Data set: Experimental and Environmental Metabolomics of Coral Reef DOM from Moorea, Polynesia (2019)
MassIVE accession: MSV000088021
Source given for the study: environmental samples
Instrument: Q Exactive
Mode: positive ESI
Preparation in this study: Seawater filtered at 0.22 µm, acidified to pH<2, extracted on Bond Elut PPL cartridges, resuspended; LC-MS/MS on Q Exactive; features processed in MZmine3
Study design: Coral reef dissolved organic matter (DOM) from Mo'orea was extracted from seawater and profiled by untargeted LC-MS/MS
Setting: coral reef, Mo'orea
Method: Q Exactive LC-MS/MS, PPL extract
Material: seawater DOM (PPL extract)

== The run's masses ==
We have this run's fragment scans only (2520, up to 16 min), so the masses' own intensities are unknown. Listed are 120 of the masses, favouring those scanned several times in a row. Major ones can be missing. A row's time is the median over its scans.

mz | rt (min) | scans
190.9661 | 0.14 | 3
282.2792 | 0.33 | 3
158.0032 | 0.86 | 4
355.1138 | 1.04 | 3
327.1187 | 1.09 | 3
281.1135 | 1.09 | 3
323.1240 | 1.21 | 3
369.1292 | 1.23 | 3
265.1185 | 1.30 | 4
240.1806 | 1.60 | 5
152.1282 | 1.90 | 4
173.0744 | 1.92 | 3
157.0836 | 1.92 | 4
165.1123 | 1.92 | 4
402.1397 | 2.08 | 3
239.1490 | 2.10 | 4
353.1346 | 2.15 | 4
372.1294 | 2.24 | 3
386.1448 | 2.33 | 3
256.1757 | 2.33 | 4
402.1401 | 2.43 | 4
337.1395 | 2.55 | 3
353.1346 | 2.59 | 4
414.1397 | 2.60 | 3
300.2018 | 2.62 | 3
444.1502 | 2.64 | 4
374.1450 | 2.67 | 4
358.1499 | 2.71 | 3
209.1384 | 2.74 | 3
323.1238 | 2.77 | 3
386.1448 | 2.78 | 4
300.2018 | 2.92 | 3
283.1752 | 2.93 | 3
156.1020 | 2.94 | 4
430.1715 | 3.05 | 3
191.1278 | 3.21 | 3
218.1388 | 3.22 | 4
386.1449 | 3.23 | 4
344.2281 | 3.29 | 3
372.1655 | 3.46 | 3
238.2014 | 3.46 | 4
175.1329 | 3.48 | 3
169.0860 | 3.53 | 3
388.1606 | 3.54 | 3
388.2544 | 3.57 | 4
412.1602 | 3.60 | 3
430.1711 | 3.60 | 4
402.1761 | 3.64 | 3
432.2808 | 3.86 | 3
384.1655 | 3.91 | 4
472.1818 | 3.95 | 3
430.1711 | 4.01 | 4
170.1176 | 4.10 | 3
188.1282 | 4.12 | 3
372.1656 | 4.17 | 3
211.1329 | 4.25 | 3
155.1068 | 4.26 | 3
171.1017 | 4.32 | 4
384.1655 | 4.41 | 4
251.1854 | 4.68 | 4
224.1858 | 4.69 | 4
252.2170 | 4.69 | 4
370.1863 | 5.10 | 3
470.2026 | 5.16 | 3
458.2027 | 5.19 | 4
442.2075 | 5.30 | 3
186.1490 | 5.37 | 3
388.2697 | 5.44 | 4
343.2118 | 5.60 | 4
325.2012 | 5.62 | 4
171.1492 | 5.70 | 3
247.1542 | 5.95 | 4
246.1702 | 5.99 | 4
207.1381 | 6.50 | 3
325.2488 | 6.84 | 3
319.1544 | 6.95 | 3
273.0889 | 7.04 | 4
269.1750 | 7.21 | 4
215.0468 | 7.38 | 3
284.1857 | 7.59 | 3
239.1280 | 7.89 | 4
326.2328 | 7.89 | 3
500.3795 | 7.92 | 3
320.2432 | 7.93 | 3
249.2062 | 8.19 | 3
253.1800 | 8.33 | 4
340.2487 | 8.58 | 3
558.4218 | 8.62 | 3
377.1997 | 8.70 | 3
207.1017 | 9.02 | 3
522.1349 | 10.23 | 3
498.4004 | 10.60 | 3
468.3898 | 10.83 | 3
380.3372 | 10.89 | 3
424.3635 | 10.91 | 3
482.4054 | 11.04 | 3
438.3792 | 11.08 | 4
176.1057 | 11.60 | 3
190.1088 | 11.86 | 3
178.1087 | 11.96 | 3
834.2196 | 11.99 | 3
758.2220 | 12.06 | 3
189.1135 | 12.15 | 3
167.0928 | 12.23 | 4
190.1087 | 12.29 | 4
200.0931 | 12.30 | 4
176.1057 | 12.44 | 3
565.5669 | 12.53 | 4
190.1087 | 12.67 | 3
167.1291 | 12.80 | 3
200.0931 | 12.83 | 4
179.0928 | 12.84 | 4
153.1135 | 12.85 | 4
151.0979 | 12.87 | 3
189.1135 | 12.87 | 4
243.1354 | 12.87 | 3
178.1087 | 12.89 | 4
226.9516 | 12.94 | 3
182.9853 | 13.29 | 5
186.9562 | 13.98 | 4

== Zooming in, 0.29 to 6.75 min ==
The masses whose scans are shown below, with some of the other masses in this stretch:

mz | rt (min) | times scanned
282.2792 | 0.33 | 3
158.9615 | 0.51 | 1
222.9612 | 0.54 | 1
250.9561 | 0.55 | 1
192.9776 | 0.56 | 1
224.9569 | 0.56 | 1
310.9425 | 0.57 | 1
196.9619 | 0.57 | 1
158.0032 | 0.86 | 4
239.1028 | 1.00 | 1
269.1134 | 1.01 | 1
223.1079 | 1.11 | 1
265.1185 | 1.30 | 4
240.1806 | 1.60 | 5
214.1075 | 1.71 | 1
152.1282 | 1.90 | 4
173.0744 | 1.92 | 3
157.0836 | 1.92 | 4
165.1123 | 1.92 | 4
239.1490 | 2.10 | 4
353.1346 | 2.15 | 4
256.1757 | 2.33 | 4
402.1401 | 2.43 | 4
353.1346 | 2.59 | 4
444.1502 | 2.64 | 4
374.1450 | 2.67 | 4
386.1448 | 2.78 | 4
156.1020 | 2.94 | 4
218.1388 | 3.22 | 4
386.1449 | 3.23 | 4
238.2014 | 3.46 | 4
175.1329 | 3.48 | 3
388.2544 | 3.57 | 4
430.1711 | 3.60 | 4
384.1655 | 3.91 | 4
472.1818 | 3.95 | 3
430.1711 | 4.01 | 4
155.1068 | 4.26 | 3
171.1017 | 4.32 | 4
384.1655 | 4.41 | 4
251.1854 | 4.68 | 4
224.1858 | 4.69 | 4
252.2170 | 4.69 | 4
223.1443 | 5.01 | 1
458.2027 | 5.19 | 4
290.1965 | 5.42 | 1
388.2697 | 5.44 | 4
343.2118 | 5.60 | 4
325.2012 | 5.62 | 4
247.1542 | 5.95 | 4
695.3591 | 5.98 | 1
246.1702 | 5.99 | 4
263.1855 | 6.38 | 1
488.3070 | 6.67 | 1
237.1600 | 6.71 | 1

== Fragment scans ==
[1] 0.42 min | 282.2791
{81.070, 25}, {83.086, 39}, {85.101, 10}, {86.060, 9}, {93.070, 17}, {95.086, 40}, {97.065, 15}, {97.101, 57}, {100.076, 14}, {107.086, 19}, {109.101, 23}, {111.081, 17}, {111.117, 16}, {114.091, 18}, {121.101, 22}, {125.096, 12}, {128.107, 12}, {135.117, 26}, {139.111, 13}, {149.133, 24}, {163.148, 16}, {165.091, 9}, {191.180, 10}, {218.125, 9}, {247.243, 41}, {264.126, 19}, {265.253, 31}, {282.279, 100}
Tentatively the lipid FA 18:1 amide (C18H35NO, [M+H]+). Estimated probability 0.62.
Peak assignments:
  282.279: C18H36NO+ precursor
  265.253: C18H33O+ (loss of NH3)
  247.243: C18H31+ (loss of H2O + NH3)
  149.133: C11H17+
  139.111: C9H15O+ (loss of C9H21N)
  135.117: C10H15+
  128.107: C7H14NO+ (loss of C11H22)
  125.096: C8H13O+ (loss of C10H23N)
  114.091: C6H12NO+ (loss of C12H24)
  111.117: C8H15+ (loss of C10H21NO)
  111.081: C7H11O+ (loss of C11H25N)
  109.101: C8H13+ (loss of C10H23NO)
  107.086: C8H11+
  100.076: C5H10NO+ (loss of C13H26)
  97.101: C7H13+ (loss of C11H23NO)
  97.065: C6H9O+ (loss of C12H27N)
  95.086: C7H11+ (loss of C11H25NO)
  93.070: C7H9+
  86.060: C4H8NO+ (loss of C14H28)
  85.101: C6H13+ (loss of C12H23NO)
  83.086: C6H11+ (loss of C12H25NO)
  81.070: C6H9+

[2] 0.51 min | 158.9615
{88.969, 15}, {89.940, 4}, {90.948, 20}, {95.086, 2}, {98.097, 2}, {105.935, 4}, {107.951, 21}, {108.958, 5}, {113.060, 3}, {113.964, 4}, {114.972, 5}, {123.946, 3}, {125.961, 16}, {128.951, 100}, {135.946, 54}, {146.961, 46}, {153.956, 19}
Reads as salt cluster ion. Estimated probability 0.80.

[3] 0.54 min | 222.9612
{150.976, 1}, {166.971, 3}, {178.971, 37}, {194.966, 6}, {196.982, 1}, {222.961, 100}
Reads as inorganic or metal-containing ion. Estimated probability 0.80.

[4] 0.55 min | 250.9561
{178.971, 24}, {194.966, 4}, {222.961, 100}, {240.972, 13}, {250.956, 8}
Reads as inorganic or metal-containing ion. Estimated probability 0.80.

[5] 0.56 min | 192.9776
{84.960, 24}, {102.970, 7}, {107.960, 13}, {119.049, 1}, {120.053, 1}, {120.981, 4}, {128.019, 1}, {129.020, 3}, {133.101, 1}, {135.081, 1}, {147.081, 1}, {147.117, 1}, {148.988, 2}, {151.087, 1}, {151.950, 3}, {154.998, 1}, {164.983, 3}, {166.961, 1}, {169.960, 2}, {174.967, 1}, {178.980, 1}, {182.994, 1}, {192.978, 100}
Probably not a sample metabolite as such: calcium adduct ion, CaC3H4N3O3Na+. Estimated probability 0.76.

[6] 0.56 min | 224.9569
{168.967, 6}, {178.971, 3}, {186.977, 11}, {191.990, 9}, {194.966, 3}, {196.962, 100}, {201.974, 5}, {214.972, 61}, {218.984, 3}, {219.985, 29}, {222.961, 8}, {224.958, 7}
Reads as inorganic or metal-containing ion. Estimated probability 0.80.

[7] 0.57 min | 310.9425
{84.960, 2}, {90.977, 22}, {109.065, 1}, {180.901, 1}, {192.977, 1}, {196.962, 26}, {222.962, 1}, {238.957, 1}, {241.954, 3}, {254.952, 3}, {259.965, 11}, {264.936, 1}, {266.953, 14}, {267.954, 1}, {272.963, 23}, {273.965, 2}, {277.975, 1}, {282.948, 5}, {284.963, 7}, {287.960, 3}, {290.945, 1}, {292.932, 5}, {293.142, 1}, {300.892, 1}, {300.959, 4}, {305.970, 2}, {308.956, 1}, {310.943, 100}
Reads as inorganic or metal-containing ion. A better scan would help confirm this. Estimated probability 0.78.

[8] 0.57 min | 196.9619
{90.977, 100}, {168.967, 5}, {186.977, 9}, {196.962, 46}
Reads as inorganic or metal-containing ion. A better scan would help confirm this. Estimated probability 0.78.

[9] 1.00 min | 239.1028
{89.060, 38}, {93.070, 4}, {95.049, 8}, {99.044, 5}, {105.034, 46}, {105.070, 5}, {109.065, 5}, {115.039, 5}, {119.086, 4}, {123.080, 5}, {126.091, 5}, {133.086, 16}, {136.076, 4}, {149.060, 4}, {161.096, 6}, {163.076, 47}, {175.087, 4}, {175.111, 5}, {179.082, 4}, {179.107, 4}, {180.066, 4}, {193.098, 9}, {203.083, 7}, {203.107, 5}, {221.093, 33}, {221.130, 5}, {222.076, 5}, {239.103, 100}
Ion C11H15N2O4+, likely [M+H]+ of C11H14N2O4; structure open. Estimated probability 0.77.
Peak assignments:
  239.103: C11H15N2O4+ precursor
  222.076: C11H12NO4+ (loss of NH3)
  221.093: C11H13N2O3+ (loss of H2O)
  193.098: C10H13N2O2+ (loss of CH2O2)
  180.066: C9H10NO3+ (loss of C2H5NO)
  179.082: C9H11N2O2+ (loss of C2H4O2)
  175.087: C10H11N2O+ (loss of CH2O2 + H2O)
  163.076: C10H11O2+ (loss of CH4N2O2)
  149.060: C9H9O2+ (loss of C2H6N2O2)
  136.076: C8H10NO+ (loss of C3H5NO3)
  126.091: C7H12NO+ (loss of C4H3NO3)
  123.080: C8H11O+ (loss of C3H4N2O3)
  119.086: C9H11+ (loss of C2H4N2O4)
  115.039: C5H7O3+ (loss of C6H8N2O)
  109.065: C7H9O+ (loss of C4H6N2O3)
  105.070: C8H9+ (loss of C3H6N2O4)
  105.034: C7H5O+ (loss of C4H10N2O3)
  99.044: C5H7O2+ (loss of C6H8N2O2)
  95.049: C6H7O+ (loss of C5H8N2O3)
  93.070: C7H9+ (loss of C4H6N2O4)
  89.060: C4H9O2+ (loss of C7H6N2O2)

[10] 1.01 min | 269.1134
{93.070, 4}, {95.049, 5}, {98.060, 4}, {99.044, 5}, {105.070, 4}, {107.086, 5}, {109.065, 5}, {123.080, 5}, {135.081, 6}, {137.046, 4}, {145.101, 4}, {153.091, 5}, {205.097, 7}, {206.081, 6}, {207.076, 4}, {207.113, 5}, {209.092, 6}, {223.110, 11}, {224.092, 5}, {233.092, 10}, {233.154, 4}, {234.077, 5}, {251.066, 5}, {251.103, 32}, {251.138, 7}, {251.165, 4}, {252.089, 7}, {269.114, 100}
The ion is C12H17N2O5+. Estimated probability 0.99.
Peak assignments:
  269.114: C12H17N2O5+ precursor
  251.103: C12H15N2O4+ (loss of H2O)
  234.077: C12H12NO4+ (loss of H2O + NH3)
  233.092: C12H13N2O3+ (loss of 2 H2O)
  224.092: C11H14NO4+ (loss of CH3NO)
  209.092: C10H13N2O3+ (loss of C2H4O2)
  207.113: C11H15N2O2+ (loss of CH2O3)
  207.076: C10H11N2O3+ (loss of C2H6O2)
  206.081: C11H12NO3+ (loss of CH5NO2)
  205.097: C11H13N2O2+ (loss of CH2O2 + H2O)
  153.091: C9H13O2+ (loss of C3H4N2O3)
  145.101: C11H13+ (loss of CH4N2O5)
  135.081: C9H11O+ (loss of C3H6N2O4)
  123.080: C8H11O+ (loss of C4H6N2O4)
  109.065: C7H9O+ (loss of C5H8N2O4)
  107.086: C8H11+ (loss of C4H6N2O5)
  105.070: C8H9+ (loss of C4H8N2O5)
  99.044: C5H7O2+ (loss of C7H10N2O3)
  98.060: C5H8NO+ (loss of C7H9NO4)
  95.049: C6H7O+ (loss of C6H10N2O4)
  93.070: C7H9+ (loss of C5H8N2O5)

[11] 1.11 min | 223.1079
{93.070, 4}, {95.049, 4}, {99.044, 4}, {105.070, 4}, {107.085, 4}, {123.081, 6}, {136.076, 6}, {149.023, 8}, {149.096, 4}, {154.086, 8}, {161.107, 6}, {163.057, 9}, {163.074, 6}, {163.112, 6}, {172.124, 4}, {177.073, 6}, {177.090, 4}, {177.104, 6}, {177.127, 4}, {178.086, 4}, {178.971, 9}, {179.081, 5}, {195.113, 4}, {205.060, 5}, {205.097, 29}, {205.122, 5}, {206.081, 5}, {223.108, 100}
The ion is C11H15N2O3+. Estimated probability 0.99.
Peak assignments:
  223.108: C11H15N2O3+ precursor
  206.081: C11H12NO3+ (loss of NH3)
  205.097: C11H13N2O2+ (loss of H2O)
  195.113: C10H15N2O2+ (loss of CO)
  179.081: C9H11N2O2+ (loss of C2H4O)
  178.086: C10H12NO2+ (loss of CH3NO)
  161.107: C10H13N2+ (loss of CH2O3)
  154.086: C8H12NO2+ (loss of C3H3NO)
  149.096: C10H13O+ (loss of CH2N2O2)
  149.023: C8H5O3+ (loss of C3H10N2)
  136.076: C8H10NO+ (loss of C3H5NO2)
  123.081: C8H11O+ (loss of C3H4N2O2)
  107.085: C8H11+ (loss of C3H4N2O3)
  105.070: C8H9+ (loss of C3H6N2O3)
  99.044: C5H7O2+ (loss of C6H8N2O)
  95.049: C6H7O+ (loss of C5H8N2O2)
  93.070: C7H9+ (loss of C4H6N2O3)

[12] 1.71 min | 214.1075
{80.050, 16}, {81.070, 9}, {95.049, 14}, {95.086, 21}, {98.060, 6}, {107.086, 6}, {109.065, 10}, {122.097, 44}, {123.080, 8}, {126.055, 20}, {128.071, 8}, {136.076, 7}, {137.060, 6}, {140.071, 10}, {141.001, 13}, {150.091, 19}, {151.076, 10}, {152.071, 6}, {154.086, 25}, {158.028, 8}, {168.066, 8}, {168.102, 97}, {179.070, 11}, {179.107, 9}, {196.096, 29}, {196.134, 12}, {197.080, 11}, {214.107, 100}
C10H15NO4, [M+H]+: kainic acid or an isomer (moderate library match). C=C(C)C1CNC(C(=O)O)C1CC(=O)O.
Peak assignments:
  214.107: C10H16NO4+ precursor
  196.096: C10H14NO3+ (loss of H2O)
  168.102: C9H14NO2+ (loss of CH2O2)
  154.086: C8H12NO2+ (loss of C2H4O2)
  151.076: C9H11O2+ (loss of CH5NO2)
  150.091: C9H12NO+ (loss of CH2O2 + H2O)
  140.071: C7H10NO2+ (loss of C3H6O2)
  137.060: C8H9O2+ (loss of C2H7NO2)
  128.071: C6H10NO2+ (loss of C4H6O2)
  126.055: C6H8NO2+ (loss of C4H8O2)
  123.080: C8H11O+ (loss of C2H5NO3)
  122.097: C8H12N+ (loss of C2H4O4)
  109.065: C7H9O+ (loss of C3H7NO3)
  98.060: C5H8NO+ (loss of C5H8O3)
  95.086: C7H11+ (loss of C3H5NO4)
  95.049: C6H7O+ (loss of C4H9NO3)
  81.070: C6H9+ (loss of C4H7NO4)
  80.050: C5H6N+ (loss of C5H10O4)

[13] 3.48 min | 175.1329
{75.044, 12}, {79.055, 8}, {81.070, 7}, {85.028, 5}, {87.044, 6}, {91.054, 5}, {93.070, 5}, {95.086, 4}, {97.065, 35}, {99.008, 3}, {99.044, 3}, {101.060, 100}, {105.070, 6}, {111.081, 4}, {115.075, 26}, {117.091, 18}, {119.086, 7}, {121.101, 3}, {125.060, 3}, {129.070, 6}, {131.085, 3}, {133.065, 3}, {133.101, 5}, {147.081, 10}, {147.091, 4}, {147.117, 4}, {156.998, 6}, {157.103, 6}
Ion C9H19O3+, likely [M+H]+ of C9H18O3; structure open. Estimated probability 0.90.
Peak assignments:
  117.091: C6H13O2+ (loss of C3H6O)
  115.075: C6H11O2+ (loss of C3H8O)
  111.081: C7H11O+
  105.070: C8H9+
  101.060: C5H9O2+ (loss of C4H10O)
  97.065: C6H9O+
  93.070: C7H9+
  91.054: C7H7+
  87.044: C4H7O2+ (loss of C5H12O)
  85.028: C4H5O2+
  81.070: C6H9+
  79.055: C6H7+
  75.044: C3H7O2+ (loss of C6H12O)

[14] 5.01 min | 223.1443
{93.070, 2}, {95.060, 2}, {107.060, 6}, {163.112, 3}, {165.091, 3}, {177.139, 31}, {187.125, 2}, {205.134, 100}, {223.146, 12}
The ion is C12H19N2O2+. Estimated probability 0.99.
Peak assignments:
  223.146: C12H19N2O2+ precursor
  205.134: C12H17N2O+ (loss of H2O)
  177.139: C11H17N2+ (loss of CH2O2)
  107.060: C6H7N2+ (loss of C6H12O2)

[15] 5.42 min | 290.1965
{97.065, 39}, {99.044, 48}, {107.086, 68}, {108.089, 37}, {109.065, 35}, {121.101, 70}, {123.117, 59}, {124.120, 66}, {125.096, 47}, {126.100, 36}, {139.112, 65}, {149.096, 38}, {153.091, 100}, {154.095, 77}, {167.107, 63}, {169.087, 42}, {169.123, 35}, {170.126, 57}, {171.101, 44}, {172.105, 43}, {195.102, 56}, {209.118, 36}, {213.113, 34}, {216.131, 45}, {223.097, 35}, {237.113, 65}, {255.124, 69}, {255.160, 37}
Ion C14H28NO5+, likely [M+NH4]+ of C14H24O5; structure open. Estimated probability 0.72.
Peak assignments:
  255.160: C14H23O4+ (loss of H2O + NH3)
  213.113: C11H17O4+
  209.118: C12H17O3+
  195.102: C11H15O3+
  171.101: C9H15O3+ (loss of C5H13NO2)
  169.123: C10H17O2+ (loss of C4H11NO3)
  153.091: C9H13O2+
  149.096: C10H13O+
  139.112: C9H15O+ (loss of C5H13NO4)
  125.096: C8H13O+ (loss of C6H15NO4)
  123.117: C9H15+ (loss of C5H13NO5)
  109.065: C7H9O+
  107.086: C8H11+
  99.044: C5H7O2+ (loss of C9H21NO3)
  97.065: C6H9O+ (loss of C8H19NO4)

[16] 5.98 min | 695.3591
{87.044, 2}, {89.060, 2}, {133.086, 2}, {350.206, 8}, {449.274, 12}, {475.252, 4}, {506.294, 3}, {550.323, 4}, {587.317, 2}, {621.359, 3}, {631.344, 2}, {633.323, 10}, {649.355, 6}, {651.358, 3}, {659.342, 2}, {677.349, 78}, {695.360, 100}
Precursor loses H2O to 677.349. No formula scored well. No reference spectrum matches.

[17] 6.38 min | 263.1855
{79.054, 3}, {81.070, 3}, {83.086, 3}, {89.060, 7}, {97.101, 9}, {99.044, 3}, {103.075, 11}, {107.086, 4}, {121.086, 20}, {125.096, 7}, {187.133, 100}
Ion C13H27O5+, likely [M+H]+ of C13H26O5; structure open. Estimated probability 0.99.
Peak assignments:
  187.133: C10H19O3+ (loss of C3H8O2)
  125.096: C8H13O+
  107.086: C8H11+
  103.075: C5H11O2+ (loss of C8H16O3)
  97.101: C7H13+ (loss of C6H14O5)
  89.060: C4H9O2+ (loss of C9H18O3)
Structure candidates for C13H26O5 [M+H]+, most likely first:
  0.17 COCCOCCOC(=O)CCCCCCCO (in silico)
  0.83 none of these

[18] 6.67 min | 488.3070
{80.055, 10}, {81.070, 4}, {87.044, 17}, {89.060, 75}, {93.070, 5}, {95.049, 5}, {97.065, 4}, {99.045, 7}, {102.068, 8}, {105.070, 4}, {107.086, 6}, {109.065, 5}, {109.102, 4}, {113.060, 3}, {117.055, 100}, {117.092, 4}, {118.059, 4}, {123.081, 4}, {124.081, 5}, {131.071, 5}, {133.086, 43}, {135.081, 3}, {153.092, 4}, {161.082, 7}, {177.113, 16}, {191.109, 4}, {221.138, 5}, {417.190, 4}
Ion C21H46NO11+, likely [M+NH4]+ of C21H42O11; structure open. Estimated probability 0.94. Class: Carboxylic acids and derivatives.
Peak assignments:
  221.138: C10H21O5+
  177.113: C8H17O4+
  161.082: C7H13O4+
  133.086: C6H13O3+
  131.071: C6H11O3+
  123.081: C8H11O+
  117.055: C5H9O3+
  109.102: C8H13+
  109.065: C7H9O+
  107.086: C8H11+
  99.045: C5H7O2+
  97.065: C6H9O+
  95.049: C6H7O+
  93.070: C7H9+
  89.060: C4H9O2+
  87.044: C4H7O2+
  81.070: C6H9+
Structure candidates for C21H42O11 [M+NH4]+, most likely first:
  0.40 CCOCCOCCOCCOCCOCCOCCOCCOCCOCC(=O)OC
  0.25 CCOC(=O)CCOCCOCCOCCOCCOCCOCCOCCOCCO
  0.35 none of these

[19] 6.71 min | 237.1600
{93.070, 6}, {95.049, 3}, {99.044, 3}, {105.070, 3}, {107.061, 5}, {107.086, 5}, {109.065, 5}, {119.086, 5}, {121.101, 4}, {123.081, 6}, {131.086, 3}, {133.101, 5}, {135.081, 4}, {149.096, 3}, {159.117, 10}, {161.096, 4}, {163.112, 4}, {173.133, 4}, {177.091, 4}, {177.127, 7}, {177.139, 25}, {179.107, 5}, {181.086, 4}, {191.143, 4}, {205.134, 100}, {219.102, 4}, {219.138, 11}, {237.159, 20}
Ion C13H21N2O2+, likely [M+H]+ of C13H20N2O2; structure open. Estimated probability 0.88.
Peak assignments:
  237.159: C13H21N2O2+ precursor
  205.134: C12H17N2O+ (loss of CH4O)
  179.107: C11H15O2+ (loss of C2H6N2)
  177.139: C11H17N2+ (loss of C2H4O2)
  177.127: C12H17O+ (loss of CH4N2O)
  159.117: C12H15+ (loss of CH6N2O2)
  133.101: C10H13+ (loss of C3H8N2O2)
  123.081: C8H11O+ (loss of C5H10N2O)
  119.086: C9H11+ (loss of C4H10N2O2)
  109.065: C7H9O+ (loss of C6H12N2O)
  107.086: C8H11+ (loss of C5H10N2O2)
  107.061: C6H7N2+ (loss of C7H14O2)
  93.070: C7H9+ (loss of C6H12N2O2)

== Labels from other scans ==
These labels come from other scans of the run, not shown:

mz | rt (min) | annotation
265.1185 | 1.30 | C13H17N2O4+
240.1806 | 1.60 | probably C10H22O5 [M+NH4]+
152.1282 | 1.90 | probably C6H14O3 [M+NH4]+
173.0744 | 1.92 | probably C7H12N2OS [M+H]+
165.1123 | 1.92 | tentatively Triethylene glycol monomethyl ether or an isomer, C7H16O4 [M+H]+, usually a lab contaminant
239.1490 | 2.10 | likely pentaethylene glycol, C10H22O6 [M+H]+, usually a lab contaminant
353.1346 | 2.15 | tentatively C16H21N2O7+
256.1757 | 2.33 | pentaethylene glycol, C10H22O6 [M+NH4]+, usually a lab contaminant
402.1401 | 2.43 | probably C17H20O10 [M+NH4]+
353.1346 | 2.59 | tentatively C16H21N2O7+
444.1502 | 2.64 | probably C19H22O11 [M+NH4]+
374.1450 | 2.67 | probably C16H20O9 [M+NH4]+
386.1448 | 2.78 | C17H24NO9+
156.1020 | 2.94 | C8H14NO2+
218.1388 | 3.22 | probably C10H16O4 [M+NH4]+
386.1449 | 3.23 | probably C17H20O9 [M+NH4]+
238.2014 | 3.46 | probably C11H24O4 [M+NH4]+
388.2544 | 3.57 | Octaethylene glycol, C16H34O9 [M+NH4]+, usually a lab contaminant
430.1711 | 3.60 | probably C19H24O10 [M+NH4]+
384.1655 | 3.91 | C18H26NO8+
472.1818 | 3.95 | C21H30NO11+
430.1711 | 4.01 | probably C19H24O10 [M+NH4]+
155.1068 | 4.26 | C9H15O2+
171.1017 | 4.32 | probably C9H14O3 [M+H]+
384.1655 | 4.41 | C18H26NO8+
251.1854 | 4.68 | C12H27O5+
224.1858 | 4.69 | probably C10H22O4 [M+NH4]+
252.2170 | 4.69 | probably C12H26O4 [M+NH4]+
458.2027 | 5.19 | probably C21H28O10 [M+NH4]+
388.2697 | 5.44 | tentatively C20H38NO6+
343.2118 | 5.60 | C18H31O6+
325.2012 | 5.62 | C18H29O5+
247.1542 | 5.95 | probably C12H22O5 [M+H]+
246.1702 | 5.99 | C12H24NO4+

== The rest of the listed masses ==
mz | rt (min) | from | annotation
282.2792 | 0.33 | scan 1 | tentatively FA 18:1 amide, C18H35NO [M+H]+, usually a lab contaminant
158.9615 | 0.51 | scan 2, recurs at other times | probably a salt cluster ion (perhaps background, or a peak's tail)
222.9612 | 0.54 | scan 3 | probably an inorganic or metal-containing ion
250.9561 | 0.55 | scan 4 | probably an inorganic or metal-containing ion
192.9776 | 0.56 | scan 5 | probably a calcium adduct ion
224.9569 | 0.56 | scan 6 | probably an inorganic or metal-containing ion
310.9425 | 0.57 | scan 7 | probably an inorganic or metal-containing ion
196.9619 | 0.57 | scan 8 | probably an inorganic or metal-containing ion
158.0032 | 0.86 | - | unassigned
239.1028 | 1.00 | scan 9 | probably C11H14N2O4 [M+H]+
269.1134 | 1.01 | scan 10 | C12H17N2O5+
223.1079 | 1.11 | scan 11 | C11H15N2O3+
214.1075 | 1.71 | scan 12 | tentatively kainic acid or an isomer, C10H15NO4 [M+H]+
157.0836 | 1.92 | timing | probably [M+Na]+ of the molecule that gives 152.1282 (C6H14O3)
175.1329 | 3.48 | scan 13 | probably C9H18O3 [M+H]+
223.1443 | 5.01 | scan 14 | C12H19N2O2+
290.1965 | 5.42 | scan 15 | probably C14H24O5 [M+NH4]+
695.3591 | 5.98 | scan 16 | unassigned
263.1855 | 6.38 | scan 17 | probably C13H26O5 [M+H]+
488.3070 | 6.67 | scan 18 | probably C21H42O11 [M+NH4]+
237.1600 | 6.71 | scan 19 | probably C13H20N2O2 [M+H]+

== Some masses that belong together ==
- At 1.90 min, 2 masses probably come from one molecule, C6H14O3: 152.1282 [M+NH4]+ and 157.0836 [M+Na]+.